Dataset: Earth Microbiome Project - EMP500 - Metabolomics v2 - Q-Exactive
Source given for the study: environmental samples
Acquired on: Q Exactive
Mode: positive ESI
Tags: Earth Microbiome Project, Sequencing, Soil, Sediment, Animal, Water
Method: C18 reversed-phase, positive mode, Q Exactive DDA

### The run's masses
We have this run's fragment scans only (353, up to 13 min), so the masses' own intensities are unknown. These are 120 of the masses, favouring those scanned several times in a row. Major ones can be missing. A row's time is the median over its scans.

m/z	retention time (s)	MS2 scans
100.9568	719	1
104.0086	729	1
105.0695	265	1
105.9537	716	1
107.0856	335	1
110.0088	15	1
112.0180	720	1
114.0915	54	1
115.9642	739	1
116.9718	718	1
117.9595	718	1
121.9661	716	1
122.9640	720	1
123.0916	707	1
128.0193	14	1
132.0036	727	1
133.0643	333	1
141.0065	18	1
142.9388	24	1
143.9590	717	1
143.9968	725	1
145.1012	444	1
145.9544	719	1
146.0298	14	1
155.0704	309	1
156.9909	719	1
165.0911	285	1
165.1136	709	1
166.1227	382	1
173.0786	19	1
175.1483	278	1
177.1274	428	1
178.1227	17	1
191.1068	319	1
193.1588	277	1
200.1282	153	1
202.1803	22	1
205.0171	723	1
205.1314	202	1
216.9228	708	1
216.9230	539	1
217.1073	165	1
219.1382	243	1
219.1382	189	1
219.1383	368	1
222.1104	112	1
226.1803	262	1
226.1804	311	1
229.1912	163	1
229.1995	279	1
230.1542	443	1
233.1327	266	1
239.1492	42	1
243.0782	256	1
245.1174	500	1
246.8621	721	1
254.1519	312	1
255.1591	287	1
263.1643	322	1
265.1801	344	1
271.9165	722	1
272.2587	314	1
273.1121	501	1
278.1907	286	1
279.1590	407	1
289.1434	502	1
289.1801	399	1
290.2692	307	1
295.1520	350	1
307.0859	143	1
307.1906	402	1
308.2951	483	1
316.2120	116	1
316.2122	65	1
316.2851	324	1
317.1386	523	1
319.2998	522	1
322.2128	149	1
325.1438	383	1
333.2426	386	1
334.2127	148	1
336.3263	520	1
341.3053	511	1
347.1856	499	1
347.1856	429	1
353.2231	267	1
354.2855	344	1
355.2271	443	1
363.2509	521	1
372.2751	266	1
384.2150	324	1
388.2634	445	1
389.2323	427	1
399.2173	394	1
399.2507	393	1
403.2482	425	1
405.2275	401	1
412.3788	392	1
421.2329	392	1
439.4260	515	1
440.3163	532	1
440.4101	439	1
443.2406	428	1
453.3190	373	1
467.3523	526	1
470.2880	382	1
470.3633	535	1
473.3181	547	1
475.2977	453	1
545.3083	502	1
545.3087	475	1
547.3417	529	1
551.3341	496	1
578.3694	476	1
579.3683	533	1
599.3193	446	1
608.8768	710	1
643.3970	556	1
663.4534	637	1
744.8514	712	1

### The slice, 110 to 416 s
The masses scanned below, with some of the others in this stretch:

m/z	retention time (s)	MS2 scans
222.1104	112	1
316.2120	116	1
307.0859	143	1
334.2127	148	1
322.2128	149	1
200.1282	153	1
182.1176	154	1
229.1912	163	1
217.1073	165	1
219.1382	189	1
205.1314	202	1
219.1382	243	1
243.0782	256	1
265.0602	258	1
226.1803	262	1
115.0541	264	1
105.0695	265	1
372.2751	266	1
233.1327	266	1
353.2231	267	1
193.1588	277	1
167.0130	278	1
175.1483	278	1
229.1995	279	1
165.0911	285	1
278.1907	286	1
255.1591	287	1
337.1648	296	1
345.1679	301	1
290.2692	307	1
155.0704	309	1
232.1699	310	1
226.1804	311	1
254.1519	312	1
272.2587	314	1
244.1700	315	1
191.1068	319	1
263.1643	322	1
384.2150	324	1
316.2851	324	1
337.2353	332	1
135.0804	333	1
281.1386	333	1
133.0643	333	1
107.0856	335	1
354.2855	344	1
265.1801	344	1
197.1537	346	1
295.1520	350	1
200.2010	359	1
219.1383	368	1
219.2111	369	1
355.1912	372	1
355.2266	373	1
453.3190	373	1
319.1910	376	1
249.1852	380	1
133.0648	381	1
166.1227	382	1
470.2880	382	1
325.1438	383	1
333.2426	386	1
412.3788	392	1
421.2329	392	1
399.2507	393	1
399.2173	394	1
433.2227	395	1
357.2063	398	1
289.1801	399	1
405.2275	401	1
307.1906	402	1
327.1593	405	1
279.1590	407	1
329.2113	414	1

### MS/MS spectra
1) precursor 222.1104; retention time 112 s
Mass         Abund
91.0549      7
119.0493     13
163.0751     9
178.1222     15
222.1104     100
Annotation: Tentative composition C10H17NNaO3+.
Peak formulas, by exact mass: 222.1104: C10H17NNaO3+ (precursor); 163.0751: C10H11O2+; 119.0493: C8H7O+; 91.0549: C7H7+

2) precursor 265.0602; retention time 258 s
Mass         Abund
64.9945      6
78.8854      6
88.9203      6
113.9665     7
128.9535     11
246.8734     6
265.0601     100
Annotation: Tentative composition C11H15NaO4P+. Another ion of the same compound would help confirm this.

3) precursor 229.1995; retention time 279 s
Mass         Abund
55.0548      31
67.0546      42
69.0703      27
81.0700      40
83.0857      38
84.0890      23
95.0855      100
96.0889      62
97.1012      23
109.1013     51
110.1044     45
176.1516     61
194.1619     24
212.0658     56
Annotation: Composition C13H26NO2+; not identified further. What was isolated is the M+1 isotope of that ion.

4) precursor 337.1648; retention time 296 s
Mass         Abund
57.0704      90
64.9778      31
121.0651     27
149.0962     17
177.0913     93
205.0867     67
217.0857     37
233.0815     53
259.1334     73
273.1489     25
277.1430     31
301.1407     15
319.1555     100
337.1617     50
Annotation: C18H25O6+; most likely C18H24O6 as [M+H]+. No structure assigned.
Peak formulas, by exact mass: 337.1617: C18H25O6+ (precursor); 277.1430: C16H21O4+; 273.1489: C17H21O3+; 259.1334: C16H19O3+; 233.0815: C13H13O4+; 217.0857: C13H13O3+; 205.0867: C12H13O3+; 177.0913: C11H13O2+; 149.0962: C10H13O+; 121.0651: C8H9O+; 57.0704: C4H9+

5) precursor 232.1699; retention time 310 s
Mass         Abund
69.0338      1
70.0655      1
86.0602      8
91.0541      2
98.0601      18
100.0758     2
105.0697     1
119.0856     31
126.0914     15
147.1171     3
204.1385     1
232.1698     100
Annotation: Composition C15H22NO+; not identified further.
Peak formulas, by exact mass: 232.1698: C15H22NO+ (precursor); 147.1171: C11H15+; 126.0914: C7H12NO+; 119.0856: C9H11+; 100.0758: C5H10NO+; 98.0601: C5H8NO+; 91.0541: C7H7+; 86.0602: C4H8NO+

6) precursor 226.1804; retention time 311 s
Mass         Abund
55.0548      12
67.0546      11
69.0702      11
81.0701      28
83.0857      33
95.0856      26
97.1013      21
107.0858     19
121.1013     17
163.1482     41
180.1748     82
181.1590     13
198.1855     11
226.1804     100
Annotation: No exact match. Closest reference: FA 13:1;O2 ([M+H-H2O]+ 227.1642), shifted by -0.9840 (+HN -O). Ion formula C13H24NO2+. Most simply O replaced by NH (such as acid to amide), position undetermined. Treat the relationship as a lead only.
Peak formulas, by exact mass: 226.1804: C13H24NO2+ (precursor); 181.1590: C12H21O+; 180.1748: C12H22N+; 163.1482: C12H19+; 121.1013: C9H13+; 107.0858: C8H11+; 97.1013: C7H13+; 95.0856: C7H11+; 83.0857: C6H11+; 81.0701: C6H9+; 69.0702: C5H9+; 67.0546: C5H7+; 55.0548: C4H7+

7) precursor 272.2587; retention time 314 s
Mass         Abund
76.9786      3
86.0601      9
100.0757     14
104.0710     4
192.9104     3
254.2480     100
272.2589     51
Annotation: C16H34NO2+; most likely C16H33NO2 as [M+H]+. No structure assigned.
Structure candidates for C16H33NO2 [M+H]+, most likely first: 0.11 CCCCCCCCCCCCN1CCOC(O)C1 (in silico); 0.89 not listed
Peak formulas, by exact mass: 272.2589: C16H34NO2+ (precursor); 254.2480: C16H32NO+; 104.0710: C4H10NO2+; 100.0757: C5H10NO+; 86.0601: C4H8NO+

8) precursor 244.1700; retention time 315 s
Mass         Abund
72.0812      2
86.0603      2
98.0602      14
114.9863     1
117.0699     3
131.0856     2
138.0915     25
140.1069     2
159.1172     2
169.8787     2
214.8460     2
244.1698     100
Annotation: Tentative composition C16H22NO+.
Peak formulas, by exact mass: 244.1698: C16H22NO+ (precursor); 159.1172: C12H15+; 140.1069: C8H14NO+; 138.0915: C8H12NO+; 131.0856: C10H11+; 117.0699: C9H9+; 98.0602: C5H8NO+; 86.0603: C4H8NO+; 72.0812: C4H10N+

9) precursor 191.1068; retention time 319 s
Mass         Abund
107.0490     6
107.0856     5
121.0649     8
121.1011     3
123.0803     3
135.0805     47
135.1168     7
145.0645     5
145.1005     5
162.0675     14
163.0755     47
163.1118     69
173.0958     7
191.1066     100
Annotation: Composition C12H15O2+; not identified further.
Structure candidates for C12H14O2 [M+H]+, most likely first: 0.11 5-ethyl-3,3-dimethyl-1-benzofuran-2-one, CCc1ccc2c(c1)C(C)(C)C(=O)O2; 0.89 not listed
Peak formulas, by exact mass: 191.1066: C12H15O2+ (precursor); 173.0958: C12H13O+; 163.1118: C11H15O+; 163.0755: C10H11O2+; 162.0675: C10H10O2+•; 145.1005: C11H13+; 145.0645: C10H9O+; 135.1168: C10H15+; 135.0805: C9H11O+; 123.0803: C8H11O+; 121.1011: C9H13+; 121.0649: C8H9O+; 107.0856: C8H11+; 107.0490: C7H7O+

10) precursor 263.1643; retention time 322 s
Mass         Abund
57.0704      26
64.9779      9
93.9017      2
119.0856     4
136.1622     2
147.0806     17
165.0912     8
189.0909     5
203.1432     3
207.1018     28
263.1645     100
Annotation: Composition C16H23O3+; not identified further.
Peak formulas, by exact mass: 263.1645: C16H23O3+ (precursor); 207.1018: C12H15O3+; 203.1432: C14H19O+; 189.0909: C12H13O2+; 165.0912: C10H13O2+; 147.0806: C10H11O+; 119.0856: C9H11+; 57.0704: C4H9+

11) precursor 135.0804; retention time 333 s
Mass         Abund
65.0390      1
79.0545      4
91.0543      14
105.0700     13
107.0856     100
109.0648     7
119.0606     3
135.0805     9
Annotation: Composition C9H11O+; not identified further. Likely class: Benzene and substituted derivatives.
Peak formulas, by exact mass: 135.0805: C9H11O+ (precursor); 109.0648: C7H9O+; 107.0856: C8H11+; 105.0700: C8H9+; 91.0543: C7H7+; 79.0545: C6H7+

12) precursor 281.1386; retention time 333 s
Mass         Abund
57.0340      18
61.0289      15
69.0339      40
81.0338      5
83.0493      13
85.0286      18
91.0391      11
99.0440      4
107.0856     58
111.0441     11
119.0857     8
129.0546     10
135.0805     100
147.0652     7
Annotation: Composition C15H21O5+; not identified further.
Structure candidates for C15H22O6 [M+H-H2O]+, most likely first: 0.27 Cc1ccc(C2OC(CO)C(O)C(C(O)CO)O2)cc1C; 0.09 Cc1ccc(C2OCC(O)C(C(O)C(O)CO)O2)cc1C; 0.07 Cc1ccc(C2OCC(O)C(C(O)C(O)CO)O2)c(C)c1; 0.57 not listed
Peak formulas, by exact mass: 147.0652: C6H11O4+; 135.0805: C9H11O+; 129.0546: C6H9O3+; 119.0857: C9H11+; 111.0441: C6H7O2+; 107.0856: C8H11+; 99.0440: C5H7O2+; 91.0391: C3H7O3+; 85.0286: C4H5O2+; 83.0493: C5H7O+; 81.0338: C5H5O+; 69.0339: C4H5O+; 61.0289: C2H5O2+; 57.0340: C3H5O+

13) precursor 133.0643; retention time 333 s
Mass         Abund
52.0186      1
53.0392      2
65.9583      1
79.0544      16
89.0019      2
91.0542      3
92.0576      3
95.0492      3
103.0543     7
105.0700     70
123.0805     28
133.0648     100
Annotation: Composition C9H9O+; not identified further. Likely class: Benzene and substituted derivatives.
Peak formulas, by exact mass: 133.0648: C9H9O+ (precursor); 105.0700: C8H9+; 103.0543: C8H7+; 95.0492: C6H7O+; 79.0544: C6H7+

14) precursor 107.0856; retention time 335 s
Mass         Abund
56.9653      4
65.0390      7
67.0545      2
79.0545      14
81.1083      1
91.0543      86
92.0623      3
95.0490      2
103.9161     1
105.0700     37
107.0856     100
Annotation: Composition C8H11+; not identified further.
Peak formulas, by exact mass: 107.0856: C8H11+ (precursor); 91.0543: C7H7+; 79.0545: C6H7+; 65.0390: C5H5+

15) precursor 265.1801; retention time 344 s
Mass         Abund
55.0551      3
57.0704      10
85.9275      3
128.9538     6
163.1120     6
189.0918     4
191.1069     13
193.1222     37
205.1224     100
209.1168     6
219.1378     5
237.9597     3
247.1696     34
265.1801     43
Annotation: Composition C16H25O3+; not identified further.
Peak formulas, by exact mass: 265.1801: C16H25O3+ (precursor); 247.1696: C16H23O2+; 219.1378: C14H19O2+; 209.1168: C12H17O3+; 205.1224: C13H17O2+; 193.1222: C12H17O2+; 191.1069: C12H15O2+; 163.1120: C11H15O+; 57.0704: C4H9+

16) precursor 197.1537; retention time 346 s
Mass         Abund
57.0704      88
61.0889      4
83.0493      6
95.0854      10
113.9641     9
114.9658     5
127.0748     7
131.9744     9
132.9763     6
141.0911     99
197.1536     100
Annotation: C12H21O2+; most likely C12H20O2 as [M+H]+. No structure assigned.
Structure candidates for C12H20O2 [M+H]+, most likely first: 0.44 2-tert-butyl-5,5-dimethylcyclohexane-1,3-dione, CC1(C)CC(=O)C(C(C)(C)C)C(=O)C1; 0.06 5,5-dimethyl-3-(2-methylpropoxy)cyclohex-2-en-1-one, CC(C)COC1=CC(=O)CC(C)(C)C1; 0.50 not listed
Peak formulas, by exact mass: 197.1536: C12H21O2+ (precursor); 141.0911: C8H13O2+; 127.0748: C7H11O2+; 95.0854: C7H11+; 83.0493: C5H7O+; 57.0704: C4H9+

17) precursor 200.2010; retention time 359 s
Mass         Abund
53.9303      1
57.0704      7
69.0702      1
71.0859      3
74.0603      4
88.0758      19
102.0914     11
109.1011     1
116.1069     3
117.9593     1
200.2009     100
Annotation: C12H26NO+; most likely C12H25NO as [M+H]+. No structure assigned.
Structure candidates for C12H25NO [M+H]+, most likely first: 0.38 Dodecanamide, CCCCCCCCCCCC(N)=O; 0.06 N,N-Dimethyldecanamide, CCCCCCCCCC(=O)N(C)C; 0.56 not listed
Peak formulas, by exact mass: 200.2009: C12H26NO+ (precursor); 116.1069: C6H14NO+; 109.1011: C8H13+; 102.0914: C5H12NO+; 88.0758: C4H10NO+; 74.0603: C3H8NO+; 71.0859: C5H11+; 69.0702: C5H9+; 57.0704: C4H9+

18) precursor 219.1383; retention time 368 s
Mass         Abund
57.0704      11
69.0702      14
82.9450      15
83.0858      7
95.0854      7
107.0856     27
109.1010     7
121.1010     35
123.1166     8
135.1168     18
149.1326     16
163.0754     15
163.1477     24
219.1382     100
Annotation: Composition C14H19O2+; not identified further.
Peak formulas, by exact mass: 219.1382: C14H19O2+ (precursor); 163.1477: C12H19+; 163.0754: C10H11O2+; 149.1326: C11H17+; 135.1168: C10H15+; 123.1166: C9H15+; 121.1010: C9H13+; 109.1010: C8H13+; 107.0856: C8H11+; 95.0854: C7H11+; 83.0858: C6H11+; 69.0702: C5H9+; 57.0704: C4H9+

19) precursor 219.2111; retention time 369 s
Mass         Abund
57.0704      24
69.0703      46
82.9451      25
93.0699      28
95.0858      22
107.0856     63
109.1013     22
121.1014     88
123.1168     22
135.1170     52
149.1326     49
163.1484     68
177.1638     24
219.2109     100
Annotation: Composition C16H27+; not identified further.
Peak formulas, by exact mass: 219.2109: C16H27+ (precursor); 177.1638: C13H21+; 163.1484: C12H19+; 149.1326: C11H17+; 135.1170: C10H15+; 123.1168: C9H15+; 121.1014: C9H13+; 109.1013: C8H13+; 107.0856: C8H11+; 95.0858: C7H11+; 93.0699: C7H9+; 69.0703: C5H9+; 57.0704: C4H9+

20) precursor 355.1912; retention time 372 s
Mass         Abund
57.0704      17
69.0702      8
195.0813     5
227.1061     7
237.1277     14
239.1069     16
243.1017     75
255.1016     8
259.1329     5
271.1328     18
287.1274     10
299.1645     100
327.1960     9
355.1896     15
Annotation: Tentative composition C22H27O4+. This scan alone may not settle the call.
Peak formulas, by exact mass: 355.1896: C22H27O4+ (precursor); 327.1960: C21H27O3+; 299.1645: C19H23O3+; 287.1274: C17H19O4+; 271.1328: C17H19O3+; 259.1329: C16H19O3+; 255.1016: C16H15O3+; 243.1017: C15H15O3+; 239.1069: C16H15O2+; 237.1277: C17H17O+; 227.1061: C15H15O2+; 195.0813: C14H11O+; 69.0702: C5H9+; 57.0704: C4H9+

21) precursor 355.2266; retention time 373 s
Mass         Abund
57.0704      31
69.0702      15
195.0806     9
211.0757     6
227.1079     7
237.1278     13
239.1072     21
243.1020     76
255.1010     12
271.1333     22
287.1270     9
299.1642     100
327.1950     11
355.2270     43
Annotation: C23H31O3+; most likely C23H30O3 as [M+H]+. No structure assigned.
Structure candidates for C23H30O3 [M+H]+, most likely first: 0.06 COc1cc(O)cc(C=Cc2cc(C(C)(C)C)c(O)c(C(C)(C)C)c2)c1; 0.04 COc1ccc(C=C2C=C(C(C)(C)C)C(=O)C(C(C)(C)C)=C2)cc1OC; 0.90 not listed
Peak formulas, by exact mass: 355.2270: C23H31O3+ (precursor); 327.1950: C21H27O3+; 299.1642: C19H23O3+; 271.1333: C17H19O3+; 255.1010: C16H15O3+; 243.1020: C15H15O3+; 239.1072: C16H15O2+; 237.1278: C17H17O+; 211.0757: C14H11O2+; 195.0806: C14H11O+; 69.0702: C5H9+; 57.0704: C4H9+

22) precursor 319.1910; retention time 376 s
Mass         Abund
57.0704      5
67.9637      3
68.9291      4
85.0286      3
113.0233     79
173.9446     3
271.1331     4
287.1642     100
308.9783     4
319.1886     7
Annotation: C19H27O4+; most likely C19H26O4 as [M+H]+. No structure assigned.
Structure candidates for C19H26O4 [M+H]+, most likely first: 0.16 COC(=O)C=CC(=O)c1cc(C(C)(C)C)c(O)c(C(C)(C)C)c1 (in silico); 0.84 not listed
Peak formulas, by exact mass: 319.1886: C19H27O4+ (precursor); 287.1642: C18H23O3+; 113.0233: C5H5O3+; 57.0704: C4H9+

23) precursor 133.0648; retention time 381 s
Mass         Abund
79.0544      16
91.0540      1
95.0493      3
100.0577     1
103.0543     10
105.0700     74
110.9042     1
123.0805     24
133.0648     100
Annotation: Composition C9H9O+; not identified further. Likely class: Benzene and substituted derivatives.
Peak formulas, by exact mass: 133.0648: C9H9O+ (precursor); 105.0700: C8H9+; 103.0543: C8H7+; 95.0493: C6H7O+; 79.0544: C6H7+

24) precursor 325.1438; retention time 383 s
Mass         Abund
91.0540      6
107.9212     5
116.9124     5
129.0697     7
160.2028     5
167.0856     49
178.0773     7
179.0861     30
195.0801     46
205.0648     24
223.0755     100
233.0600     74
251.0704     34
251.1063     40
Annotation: Composition C20H21O4+; not identified further.
Peak formulas, by exact mass: 251.1063: C17H15O2+; 251.0704: C16H11O3+; 223.0755: C15H11O2+; 205.0648: C15H9O+; 195.0801: C14H11O+; 179.0861: C14H11+; 167.0856: C13H11+; 129.0697: C10H9+; 91.0540: C7H7+

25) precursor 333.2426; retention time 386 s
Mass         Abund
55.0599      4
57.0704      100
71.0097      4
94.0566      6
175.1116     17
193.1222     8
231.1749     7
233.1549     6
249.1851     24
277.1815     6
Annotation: Composition C21H33O3+; not identified further.
Peak formulas, by exact mass: 249.1851: C16H25O2+; 231.1749: C16H23O+; 193.1222: C12H17O2+; 175.1116: C12H15O+; 57.0704: C4H9+

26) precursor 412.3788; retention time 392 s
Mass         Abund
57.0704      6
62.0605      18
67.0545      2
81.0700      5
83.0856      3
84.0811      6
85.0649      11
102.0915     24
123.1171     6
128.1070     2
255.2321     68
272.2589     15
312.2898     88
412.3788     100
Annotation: C25H50NO3+; most likely C25H49NO3 as [M+H]+. No structure assigned. Likely class: Fatty Acyls.
Structure candidates for C25H49NO3 [M+H]+, most likely first: 0.18 CCCCCCCCCCCCCC(=O)OCCN1C(C)(C)CC(O)CC1(C)C (in silico); 0.82 not listed
Peak formulas, by exact mass: 412.3788: C25H50NO3+ (precursor); 312.2898: C19H38NO2+; 272.2589: C16H34NO2+; 255.2321: C16H31O2+; 123.1171: C9H15+; 102.0915: C5H12NO+; 85.0649: C5H9O+; 84.0811: C5H10N+; 81.0700: C6H9+; 62.0605: C2H8NO+; 57.0704: C4H9+

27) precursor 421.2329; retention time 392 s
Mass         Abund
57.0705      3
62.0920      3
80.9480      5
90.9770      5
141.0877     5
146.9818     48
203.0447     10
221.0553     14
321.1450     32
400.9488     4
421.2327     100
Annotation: C18H39NaO7P+; most likely C18H39O7P as [M+Na]+. No structure assigned.
Structure candidates for C18H39O7P [M+Na]+, most likely first: 0.17 Tri(butoxyethyl)phosphate, CCCCOCCOP(=O)(OCCOCCCC)OCCOCCCC; 0.83 not listed
Peak formulas, by exact mass: 421.2327: C18H39NaO7P+ (precursor); 321.1450: C12H27NaO6P+; 221.0553: C6H15NaO5P+; 203.0447: C6H13NaO4P+; 146.9818: C2H5NaO4P+; 57.0705: C4H9+

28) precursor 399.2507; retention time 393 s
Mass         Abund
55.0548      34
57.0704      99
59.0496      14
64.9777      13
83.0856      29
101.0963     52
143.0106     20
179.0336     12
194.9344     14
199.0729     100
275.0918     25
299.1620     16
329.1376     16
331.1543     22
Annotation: Comes out with scan 27, and together they fit one molecule, C18H39O7P, as [M+Na]+ there and [M+H]+ here. C18H39O7P, seen as [M+H]+; assigned to Tri(butoxyethyl)phosphate, CCCCOCCOP(=O)(OCCOCCCC)OCCOCCCC. Likely class: Organic phosphoric acids and derivatives.
Structure candidates for C18H39O7P [M+H]+, most likely first: 0.93 Tri(butoxyethyl)phosphate, CCCCOCCOP(=O)(OCCOCCCC)OCCOCCCC; 0.07 not listed
Peak formulas, by exact mass: 299.1620: C12H28O6P+ (*OP(=O)(OCCOCCCC)OCCOCCCC); 199.0729: C6H16O5P+; 143.0106: C2H8O5P+; 101.0963: C6H13O+ (*CCOCCCC); 83.0856: C6H11+; 59.0496: C3H7O+; 57.0704: C4H9+ (*CCCC); 55.0548: C4H7+

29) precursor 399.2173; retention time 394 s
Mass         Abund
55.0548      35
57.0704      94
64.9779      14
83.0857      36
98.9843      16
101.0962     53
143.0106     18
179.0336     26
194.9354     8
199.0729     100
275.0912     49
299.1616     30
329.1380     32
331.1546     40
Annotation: Neutral losses: C5H8 to 331.1546. Low-mass fragments fit 101.0962 C6H13O+, 83.0857 C6H11+, 57.0704 C4H9+. No formula scored well. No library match.

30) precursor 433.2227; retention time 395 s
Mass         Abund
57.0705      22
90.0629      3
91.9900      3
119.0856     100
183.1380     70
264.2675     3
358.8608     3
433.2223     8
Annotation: Ranked ion formulas (unconfirmed): C24H33O7+, score 0.85. If right, neutral C24H32O7, [M+H]+. Under C24H33O7+: assigned ions: 183.1380 C11H19O2+, 119.0856 C9H11+, 57.0705 C4H9+. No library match.

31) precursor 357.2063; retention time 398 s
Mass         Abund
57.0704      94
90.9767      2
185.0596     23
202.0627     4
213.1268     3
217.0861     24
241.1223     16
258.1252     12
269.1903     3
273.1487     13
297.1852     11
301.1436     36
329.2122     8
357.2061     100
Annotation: Composition C22H29O4+; not identified further.
Peak formulas, by exact mass: 357.2061: C22H29O4+ (precursor); 329.2122: C21H29O3+; 301.1436: C18H21O4+; 297.1852: C20H25O2+; 273.1487: C17H21O3+; 258.1252: C16H18O3+•; 241.1223: C16H17O2+; 217.0861: C13H13O3+; 185.0596: C12H9O2+; 57.0704: C4H9+

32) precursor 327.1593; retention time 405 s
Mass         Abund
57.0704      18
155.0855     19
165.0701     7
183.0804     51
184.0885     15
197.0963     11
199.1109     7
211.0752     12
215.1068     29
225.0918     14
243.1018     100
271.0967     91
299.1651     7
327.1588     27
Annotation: Composition C20H23O4+; not identified further.
Peak formulas, by exact mass: 327.1588: C20H23O4+ (precursor); 299.1651: C19H23O3+; 271.0967: C16H15O4+; 243.1018: C15H15O3+; 225.0918: C15H13O2+; 215.1068: C14H15O2+; 211.0752: C14H11O2+; 197.0963: C14H13O+; 184.0885: C13H12O+•; 183.0804: C13H11O+; 165.0701: C13H9+; 155.0855: C12H11+; 57.0704: C4H9+

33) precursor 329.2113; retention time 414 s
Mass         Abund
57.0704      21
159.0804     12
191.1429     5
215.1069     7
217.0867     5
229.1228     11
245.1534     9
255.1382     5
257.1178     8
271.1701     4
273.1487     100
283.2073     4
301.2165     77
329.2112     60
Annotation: Composition C21H29O3+; not identified further.
Peak formulas, by exact mass: 329.2112: C21H29O3+ (precursor); 301.2165: C20H29O2+; 273.1487: C17H21O3+; 271.1701: C18H23O2+; 257.1178: C16H17O3+; 255.1382: C17H19O2+; 245.1534: C16H21O2+; 229.1228: C15H17O2+; 217.0867: C13H13O3+; 215.1069: C14H15O2+; 191.1429: C13H19O+; 159.0804: C11H11O+; 57.0704: C4H9+

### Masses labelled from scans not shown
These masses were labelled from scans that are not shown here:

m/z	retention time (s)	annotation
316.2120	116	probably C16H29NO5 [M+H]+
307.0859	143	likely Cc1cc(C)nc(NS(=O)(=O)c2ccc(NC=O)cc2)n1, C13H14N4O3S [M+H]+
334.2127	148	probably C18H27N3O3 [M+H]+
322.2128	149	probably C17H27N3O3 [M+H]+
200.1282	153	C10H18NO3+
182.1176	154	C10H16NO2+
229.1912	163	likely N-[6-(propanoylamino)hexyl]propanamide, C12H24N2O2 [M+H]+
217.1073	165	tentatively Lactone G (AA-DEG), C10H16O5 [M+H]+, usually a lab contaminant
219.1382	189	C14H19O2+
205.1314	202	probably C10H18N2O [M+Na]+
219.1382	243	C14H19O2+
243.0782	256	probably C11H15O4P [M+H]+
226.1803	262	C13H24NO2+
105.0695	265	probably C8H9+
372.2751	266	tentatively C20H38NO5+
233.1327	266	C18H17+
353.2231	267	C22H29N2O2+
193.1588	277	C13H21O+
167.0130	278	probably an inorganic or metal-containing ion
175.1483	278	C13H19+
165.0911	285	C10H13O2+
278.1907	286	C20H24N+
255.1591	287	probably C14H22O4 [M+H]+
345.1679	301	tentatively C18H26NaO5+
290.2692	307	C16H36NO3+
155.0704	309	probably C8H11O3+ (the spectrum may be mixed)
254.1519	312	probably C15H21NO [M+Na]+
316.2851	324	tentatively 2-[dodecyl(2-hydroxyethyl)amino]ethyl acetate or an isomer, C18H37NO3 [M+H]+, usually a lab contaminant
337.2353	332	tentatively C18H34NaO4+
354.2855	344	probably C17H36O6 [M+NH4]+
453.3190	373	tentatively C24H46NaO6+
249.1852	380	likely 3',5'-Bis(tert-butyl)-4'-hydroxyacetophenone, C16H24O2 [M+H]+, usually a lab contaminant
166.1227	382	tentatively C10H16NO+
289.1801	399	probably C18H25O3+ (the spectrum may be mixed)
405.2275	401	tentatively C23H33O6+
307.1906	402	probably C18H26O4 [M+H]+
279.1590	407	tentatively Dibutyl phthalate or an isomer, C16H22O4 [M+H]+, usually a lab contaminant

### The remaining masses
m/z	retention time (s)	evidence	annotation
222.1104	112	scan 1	tentatively C10H17NNaO3+
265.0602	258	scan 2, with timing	probably [M+Na]+ of the molecule that gives 243.0782 (C11H15O4P)
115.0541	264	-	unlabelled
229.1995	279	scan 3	perhaps an isotope peak of C13H26NO2+
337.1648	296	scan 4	probably C18H24O6 [M+H]+
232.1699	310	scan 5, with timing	probably [M+H]+ of the molecule that gives 254.1519 (C15H21NO)
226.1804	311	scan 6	C13H24NO2+
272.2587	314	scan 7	probably C16H33NO2 [M+H]+
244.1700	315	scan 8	tentatively C16H22NO+
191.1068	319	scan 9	C12H15O2+
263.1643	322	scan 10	C16H23O3+
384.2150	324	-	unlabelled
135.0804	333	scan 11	C9H11O+
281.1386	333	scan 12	C15H21O5+
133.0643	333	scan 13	C9H9O+
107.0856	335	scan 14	C8H11+
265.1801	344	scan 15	C16H25O3+
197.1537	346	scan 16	probably C12H20O2 [M+H]+
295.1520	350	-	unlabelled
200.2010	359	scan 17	probably C12H25NO [M+H]+
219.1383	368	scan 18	C14H19O2+
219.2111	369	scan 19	C16H27+
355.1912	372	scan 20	tentatively C22H27O4+
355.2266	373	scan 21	probably C23H30O3 [M+H]+
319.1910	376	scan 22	probably C19H26O4 [M+H]+
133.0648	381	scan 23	C9H9O+
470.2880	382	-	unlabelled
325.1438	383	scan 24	C20H21O4+
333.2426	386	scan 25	C21H33O3+
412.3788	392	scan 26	probably C25H49NO3 [M+H]+
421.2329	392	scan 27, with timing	probably [M+Na]+ of the molecule that gives 399.2507 (Tri(butoxyethyl)phosphate), usually a lab contaminant
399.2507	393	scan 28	Tri(butoxyethyl)phosphate, C18H39O7P [M+H]+, usually a lab contaminant
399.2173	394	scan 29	unlabelled
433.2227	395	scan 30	unlabelled
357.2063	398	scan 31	C22H29O4+
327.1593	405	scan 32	C20H23O4+
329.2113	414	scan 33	C21H29O3+

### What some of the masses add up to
- At 256 s, 2 masses probably come from one molecule, C11H15O4P: 243.0782 [M+H]+ and 265.0602 [M+Na]+.
- At 312 s, 2 masses probably come from one molecule, C15H21NO: 254.1519 [M+Na]+ and 232.1699 [M+H]+.
- At 393 s, 2 masses probably come from one molecule, Tri(butoxyethyl)phosphate (C18H39O7P), usually a lab contaminant: 399.2507 [M+H]+ and 421.2329 [M+Na]+.